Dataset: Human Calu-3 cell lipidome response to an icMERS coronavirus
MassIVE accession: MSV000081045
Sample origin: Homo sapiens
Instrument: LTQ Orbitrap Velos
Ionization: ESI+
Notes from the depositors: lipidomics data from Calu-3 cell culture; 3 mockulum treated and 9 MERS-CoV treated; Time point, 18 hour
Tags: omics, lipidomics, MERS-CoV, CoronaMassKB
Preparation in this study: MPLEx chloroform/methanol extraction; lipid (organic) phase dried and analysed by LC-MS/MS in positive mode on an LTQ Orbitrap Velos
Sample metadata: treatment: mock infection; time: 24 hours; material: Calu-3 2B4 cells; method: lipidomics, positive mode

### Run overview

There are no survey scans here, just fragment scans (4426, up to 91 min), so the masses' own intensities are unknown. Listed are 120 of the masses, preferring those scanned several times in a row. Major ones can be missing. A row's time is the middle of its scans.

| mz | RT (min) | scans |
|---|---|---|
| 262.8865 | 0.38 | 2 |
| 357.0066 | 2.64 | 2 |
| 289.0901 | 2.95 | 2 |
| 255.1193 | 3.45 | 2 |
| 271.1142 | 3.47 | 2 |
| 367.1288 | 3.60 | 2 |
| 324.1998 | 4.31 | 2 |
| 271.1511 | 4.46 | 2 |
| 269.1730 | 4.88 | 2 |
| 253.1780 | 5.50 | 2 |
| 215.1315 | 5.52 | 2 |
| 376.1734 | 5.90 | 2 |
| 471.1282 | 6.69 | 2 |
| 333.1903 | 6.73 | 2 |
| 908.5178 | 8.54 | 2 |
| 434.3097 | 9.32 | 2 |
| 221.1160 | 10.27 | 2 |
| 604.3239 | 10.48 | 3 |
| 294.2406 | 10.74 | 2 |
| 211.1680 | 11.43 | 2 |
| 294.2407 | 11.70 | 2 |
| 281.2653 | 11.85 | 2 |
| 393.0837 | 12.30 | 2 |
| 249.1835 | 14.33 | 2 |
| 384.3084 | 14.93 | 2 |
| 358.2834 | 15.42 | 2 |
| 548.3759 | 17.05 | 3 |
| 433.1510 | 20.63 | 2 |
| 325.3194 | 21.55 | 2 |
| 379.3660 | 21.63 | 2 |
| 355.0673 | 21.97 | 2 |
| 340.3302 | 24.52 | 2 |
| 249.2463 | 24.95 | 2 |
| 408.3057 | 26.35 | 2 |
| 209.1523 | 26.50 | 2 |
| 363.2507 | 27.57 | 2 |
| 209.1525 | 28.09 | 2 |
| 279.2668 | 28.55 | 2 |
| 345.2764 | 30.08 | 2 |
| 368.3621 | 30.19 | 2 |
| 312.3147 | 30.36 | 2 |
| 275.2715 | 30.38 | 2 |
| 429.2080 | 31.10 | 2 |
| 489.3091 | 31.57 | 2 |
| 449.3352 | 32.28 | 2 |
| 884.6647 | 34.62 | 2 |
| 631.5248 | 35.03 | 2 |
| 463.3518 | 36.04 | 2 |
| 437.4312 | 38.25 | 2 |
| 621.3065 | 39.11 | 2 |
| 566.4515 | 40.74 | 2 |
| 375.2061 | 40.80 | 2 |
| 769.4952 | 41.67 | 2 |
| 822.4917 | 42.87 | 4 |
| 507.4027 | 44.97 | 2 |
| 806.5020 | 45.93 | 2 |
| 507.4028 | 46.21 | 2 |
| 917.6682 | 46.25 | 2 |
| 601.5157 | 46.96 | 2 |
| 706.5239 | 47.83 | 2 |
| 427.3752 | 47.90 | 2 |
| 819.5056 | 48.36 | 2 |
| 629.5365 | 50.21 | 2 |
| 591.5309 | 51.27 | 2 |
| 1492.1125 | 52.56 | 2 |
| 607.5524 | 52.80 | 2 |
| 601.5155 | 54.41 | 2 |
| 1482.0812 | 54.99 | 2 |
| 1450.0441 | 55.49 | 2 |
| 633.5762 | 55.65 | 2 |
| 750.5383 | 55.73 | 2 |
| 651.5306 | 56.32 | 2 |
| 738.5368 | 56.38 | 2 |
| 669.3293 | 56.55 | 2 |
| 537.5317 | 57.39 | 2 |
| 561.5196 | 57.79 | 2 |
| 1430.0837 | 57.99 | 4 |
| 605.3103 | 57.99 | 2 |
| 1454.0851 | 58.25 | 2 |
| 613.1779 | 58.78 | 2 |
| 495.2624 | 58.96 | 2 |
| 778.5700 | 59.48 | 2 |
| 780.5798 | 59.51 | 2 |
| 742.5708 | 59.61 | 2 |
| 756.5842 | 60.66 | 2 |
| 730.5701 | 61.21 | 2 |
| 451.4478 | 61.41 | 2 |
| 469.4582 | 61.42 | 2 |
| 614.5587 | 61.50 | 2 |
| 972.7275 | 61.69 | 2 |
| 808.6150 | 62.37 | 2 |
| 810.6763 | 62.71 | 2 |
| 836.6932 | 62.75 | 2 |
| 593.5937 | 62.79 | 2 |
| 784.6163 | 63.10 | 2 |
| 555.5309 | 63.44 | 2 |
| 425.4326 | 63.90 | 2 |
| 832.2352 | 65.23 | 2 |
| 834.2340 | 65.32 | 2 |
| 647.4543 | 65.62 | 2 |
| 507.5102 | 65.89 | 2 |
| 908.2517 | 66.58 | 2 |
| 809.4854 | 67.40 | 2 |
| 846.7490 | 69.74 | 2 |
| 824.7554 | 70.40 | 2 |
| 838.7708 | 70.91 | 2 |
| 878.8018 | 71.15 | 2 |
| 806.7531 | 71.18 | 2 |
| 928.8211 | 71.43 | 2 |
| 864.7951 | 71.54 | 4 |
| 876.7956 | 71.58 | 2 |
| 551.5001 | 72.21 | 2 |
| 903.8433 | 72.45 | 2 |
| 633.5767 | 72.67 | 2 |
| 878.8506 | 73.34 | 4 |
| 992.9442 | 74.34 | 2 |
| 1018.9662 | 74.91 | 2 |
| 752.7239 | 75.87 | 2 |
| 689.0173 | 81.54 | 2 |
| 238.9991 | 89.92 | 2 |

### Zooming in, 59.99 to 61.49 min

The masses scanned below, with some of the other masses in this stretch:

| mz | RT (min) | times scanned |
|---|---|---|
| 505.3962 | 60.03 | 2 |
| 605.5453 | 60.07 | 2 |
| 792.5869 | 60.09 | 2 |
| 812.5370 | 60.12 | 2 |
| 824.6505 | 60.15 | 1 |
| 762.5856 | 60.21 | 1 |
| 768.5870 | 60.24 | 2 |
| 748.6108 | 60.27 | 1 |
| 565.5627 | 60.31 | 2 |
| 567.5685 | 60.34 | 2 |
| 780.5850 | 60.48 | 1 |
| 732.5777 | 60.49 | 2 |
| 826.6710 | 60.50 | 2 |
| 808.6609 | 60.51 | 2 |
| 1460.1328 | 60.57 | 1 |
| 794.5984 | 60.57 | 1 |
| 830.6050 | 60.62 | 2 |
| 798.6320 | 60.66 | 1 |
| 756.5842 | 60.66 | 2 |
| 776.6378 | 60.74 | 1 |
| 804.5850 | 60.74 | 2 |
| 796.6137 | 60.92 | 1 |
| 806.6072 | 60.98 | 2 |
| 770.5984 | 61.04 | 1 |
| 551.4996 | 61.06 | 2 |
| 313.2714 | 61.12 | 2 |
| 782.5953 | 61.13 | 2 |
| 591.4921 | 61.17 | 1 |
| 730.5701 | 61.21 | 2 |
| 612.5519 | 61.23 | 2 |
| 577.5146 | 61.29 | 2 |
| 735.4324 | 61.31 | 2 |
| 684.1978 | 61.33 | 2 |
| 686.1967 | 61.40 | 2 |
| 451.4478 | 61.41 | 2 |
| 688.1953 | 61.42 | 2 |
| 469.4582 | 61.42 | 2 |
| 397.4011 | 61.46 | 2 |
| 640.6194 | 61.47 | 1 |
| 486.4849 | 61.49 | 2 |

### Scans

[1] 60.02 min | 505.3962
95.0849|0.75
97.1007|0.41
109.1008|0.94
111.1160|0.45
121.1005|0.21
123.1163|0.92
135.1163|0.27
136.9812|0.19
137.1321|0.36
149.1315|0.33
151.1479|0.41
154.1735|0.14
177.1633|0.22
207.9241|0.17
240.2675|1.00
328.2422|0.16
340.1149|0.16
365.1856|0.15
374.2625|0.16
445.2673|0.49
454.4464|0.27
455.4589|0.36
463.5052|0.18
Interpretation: Best ion formula, uncertain: C30H53N2O4+. A better scan would help confirm this. Confidence 0.73.

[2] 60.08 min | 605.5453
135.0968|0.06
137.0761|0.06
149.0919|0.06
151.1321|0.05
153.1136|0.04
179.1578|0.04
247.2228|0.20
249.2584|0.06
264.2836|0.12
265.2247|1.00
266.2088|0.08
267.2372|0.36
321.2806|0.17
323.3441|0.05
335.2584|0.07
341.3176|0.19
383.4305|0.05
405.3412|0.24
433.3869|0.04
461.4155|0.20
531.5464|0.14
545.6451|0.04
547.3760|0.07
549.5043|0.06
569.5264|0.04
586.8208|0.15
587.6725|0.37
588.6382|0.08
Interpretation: Precursor loses C2H2O3 to 531.5464. The ion is C39H73O4+. A better scan would help confirm this.

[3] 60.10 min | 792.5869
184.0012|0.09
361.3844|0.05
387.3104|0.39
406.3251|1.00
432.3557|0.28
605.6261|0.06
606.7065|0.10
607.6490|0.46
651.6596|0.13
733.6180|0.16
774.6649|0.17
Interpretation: Best ion formula, uncertain: C46H83NO7P+. A better scan would help confirm this.

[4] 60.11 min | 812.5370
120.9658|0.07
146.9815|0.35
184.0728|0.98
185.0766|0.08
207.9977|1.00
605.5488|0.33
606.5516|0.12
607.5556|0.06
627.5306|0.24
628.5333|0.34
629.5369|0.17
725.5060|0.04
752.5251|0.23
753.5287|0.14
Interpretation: Peaks explained: 627.5306 C41H71O4+, 605.5488 C39H73O4+, 184.0728 C5H15NO4P+. Probably PS 38:4, C44H78NO10P, as [M+H]+. Confidence 0.90.

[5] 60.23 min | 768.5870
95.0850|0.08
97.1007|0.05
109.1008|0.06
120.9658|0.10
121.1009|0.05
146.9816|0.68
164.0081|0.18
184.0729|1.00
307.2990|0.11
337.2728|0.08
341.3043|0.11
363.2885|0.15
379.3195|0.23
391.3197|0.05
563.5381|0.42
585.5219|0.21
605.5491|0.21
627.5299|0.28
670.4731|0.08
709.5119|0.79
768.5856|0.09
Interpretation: Low-mass fragments fit 109.1008 C8H13+, 95.0850 C7H11+.

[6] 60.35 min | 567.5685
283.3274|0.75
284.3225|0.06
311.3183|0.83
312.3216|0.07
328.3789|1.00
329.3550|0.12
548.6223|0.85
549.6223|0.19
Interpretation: Best ion formula, uncertain: C36H73N2O2+. The selected precursor is its M+2 isotope peak.

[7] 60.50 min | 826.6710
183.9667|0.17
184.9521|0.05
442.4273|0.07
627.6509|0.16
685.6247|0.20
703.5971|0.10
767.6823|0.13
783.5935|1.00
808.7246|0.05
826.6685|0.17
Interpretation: Best ion formula, uncertain: C48H92NO9+. A better scan would help confirm this. Much of the strong signal is not assigned to this ion.

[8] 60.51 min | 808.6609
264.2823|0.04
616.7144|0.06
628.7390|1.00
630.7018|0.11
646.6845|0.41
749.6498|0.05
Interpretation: Best ion formula, uncertain: C48H90NO8+. Much of the strong signal is not assigned to this ion.

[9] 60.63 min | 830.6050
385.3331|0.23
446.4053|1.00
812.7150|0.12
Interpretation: The ion is C49H85NO7P+. A better scan would help confirm this.

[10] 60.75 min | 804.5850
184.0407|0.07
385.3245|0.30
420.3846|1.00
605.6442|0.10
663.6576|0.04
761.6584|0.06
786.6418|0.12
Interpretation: The ion is C47H83NO7P+. A better scan would help confirm this.

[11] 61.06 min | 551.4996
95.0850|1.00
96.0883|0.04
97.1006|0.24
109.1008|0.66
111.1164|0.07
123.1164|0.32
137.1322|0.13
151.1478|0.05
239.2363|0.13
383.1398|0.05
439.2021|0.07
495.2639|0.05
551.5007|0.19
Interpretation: Assigned product ions: 123.1164 C9H15+, 109.1008 C8H13+, 95.0850 C7H11+. The ion is C35H67O4+. Confidence 1.00. Likely class: Glycerolipids.

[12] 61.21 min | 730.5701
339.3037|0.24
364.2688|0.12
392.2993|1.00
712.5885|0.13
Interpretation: The ion is C41H81NO7P+.

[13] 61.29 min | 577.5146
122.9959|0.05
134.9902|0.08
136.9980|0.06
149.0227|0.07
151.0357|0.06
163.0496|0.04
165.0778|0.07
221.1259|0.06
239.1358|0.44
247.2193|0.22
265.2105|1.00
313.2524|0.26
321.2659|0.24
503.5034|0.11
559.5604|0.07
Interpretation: Best ion formula, uncertain: C37H69O4+. A better scan would help confirm this.

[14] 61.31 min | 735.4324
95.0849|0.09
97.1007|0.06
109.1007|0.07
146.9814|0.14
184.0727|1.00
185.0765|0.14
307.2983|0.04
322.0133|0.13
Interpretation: Low-mass fragments fit 109.1007 C8H13+, 97.1007 C7H13+, 95.0849 C7H11+.

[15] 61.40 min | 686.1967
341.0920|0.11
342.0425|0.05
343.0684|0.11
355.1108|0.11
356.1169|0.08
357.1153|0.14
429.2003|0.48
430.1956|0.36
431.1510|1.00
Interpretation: Likely siloxane background ion. A better scan would help confirm this. Confidence 0.93.

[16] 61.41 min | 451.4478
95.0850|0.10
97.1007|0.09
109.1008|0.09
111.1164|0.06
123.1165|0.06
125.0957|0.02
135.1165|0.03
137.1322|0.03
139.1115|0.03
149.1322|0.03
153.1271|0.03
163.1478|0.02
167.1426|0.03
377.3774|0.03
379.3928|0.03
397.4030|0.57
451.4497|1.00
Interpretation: Tentative formulas, best first: C30H59O2+ 0.89. Assuming C30H59O2+: assigned ions: 397.4030 C26H53O2+, 109.1008 C8H13+, 97.1007 C7H13+, 95.0850 C7H11+.

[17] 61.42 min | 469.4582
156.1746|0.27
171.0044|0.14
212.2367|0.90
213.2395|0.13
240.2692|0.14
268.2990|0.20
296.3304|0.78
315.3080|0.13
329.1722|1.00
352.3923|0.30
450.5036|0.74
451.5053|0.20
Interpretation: Best ion formula, uncertain: C30H61O3+. A better scan would help confirm this.

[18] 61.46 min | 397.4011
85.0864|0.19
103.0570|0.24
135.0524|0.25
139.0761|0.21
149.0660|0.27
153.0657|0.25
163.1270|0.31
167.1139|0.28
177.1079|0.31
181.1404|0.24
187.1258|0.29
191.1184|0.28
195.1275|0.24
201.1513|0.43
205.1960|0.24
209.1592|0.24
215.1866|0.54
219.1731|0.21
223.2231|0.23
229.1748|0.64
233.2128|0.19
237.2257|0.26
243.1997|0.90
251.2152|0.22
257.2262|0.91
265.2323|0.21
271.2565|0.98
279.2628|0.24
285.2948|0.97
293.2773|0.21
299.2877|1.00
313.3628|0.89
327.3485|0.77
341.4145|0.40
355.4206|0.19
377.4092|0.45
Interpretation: Best ion formula, uncertain: C26H53O2+. Much of the strong signal is not assigned to this ion.

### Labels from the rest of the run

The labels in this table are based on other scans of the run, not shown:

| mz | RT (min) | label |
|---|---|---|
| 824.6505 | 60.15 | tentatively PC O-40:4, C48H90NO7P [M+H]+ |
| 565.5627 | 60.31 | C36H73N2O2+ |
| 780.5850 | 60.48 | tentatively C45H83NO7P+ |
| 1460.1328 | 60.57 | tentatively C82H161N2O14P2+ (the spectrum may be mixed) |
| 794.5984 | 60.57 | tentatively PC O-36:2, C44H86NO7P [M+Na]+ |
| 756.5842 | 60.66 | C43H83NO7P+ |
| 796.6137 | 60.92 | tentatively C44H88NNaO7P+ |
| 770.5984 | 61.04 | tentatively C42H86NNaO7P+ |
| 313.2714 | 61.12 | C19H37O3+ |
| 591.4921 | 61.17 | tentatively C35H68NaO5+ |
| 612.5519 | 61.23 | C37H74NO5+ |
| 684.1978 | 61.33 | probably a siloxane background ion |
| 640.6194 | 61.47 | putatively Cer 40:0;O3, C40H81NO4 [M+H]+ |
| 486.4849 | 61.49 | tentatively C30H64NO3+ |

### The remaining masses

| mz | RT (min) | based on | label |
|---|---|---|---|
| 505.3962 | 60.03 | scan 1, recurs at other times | tentatively C30H53N2O4+ (perhaps background, or a peak's tail) |
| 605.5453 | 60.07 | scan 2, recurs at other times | probably C39H73O4+ (perhaps background, or a peak's tail) |
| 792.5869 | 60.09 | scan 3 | tentatively C46H83NO7P+ |
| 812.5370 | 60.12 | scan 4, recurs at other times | likely PS 38:4, C44H78NO10P [M+H]+ (perhaps background, or a peak's tail) |
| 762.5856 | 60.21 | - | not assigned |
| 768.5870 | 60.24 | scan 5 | not assigned |
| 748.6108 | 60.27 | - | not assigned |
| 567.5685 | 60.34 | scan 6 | perhaps an isotope peak of C36H73N2O2+ |
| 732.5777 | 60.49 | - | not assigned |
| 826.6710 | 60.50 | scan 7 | tentatively C48H92NO9+ (the spectrum may be mixed) |
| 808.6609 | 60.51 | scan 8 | tentatively C48H90NO8+ (the spectrum may be mixed) |
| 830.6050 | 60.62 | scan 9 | probably C49H85NO7P+ |
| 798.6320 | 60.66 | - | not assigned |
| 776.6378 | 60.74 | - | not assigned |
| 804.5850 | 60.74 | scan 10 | probably C47H83NO7P+ |
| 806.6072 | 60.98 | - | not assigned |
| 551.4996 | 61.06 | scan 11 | C35H67O4+ |
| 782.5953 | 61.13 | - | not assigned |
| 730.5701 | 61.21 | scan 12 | probably C41H81NO7P+ |
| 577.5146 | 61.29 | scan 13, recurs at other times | tentatively C37H69O4+ (perhaps background, or a peak's tail) |
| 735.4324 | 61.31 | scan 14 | not assigned |
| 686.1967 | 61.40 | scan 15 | probably a siloxane background ion |
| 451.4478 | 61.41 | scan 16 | not assigned |
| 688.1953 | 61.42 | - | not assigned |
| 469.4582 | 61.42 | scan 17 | tentatively C30H61O3+ |
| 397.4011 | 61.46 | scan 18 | tentatively C26H53O2+ (the spectrum may be mixed) |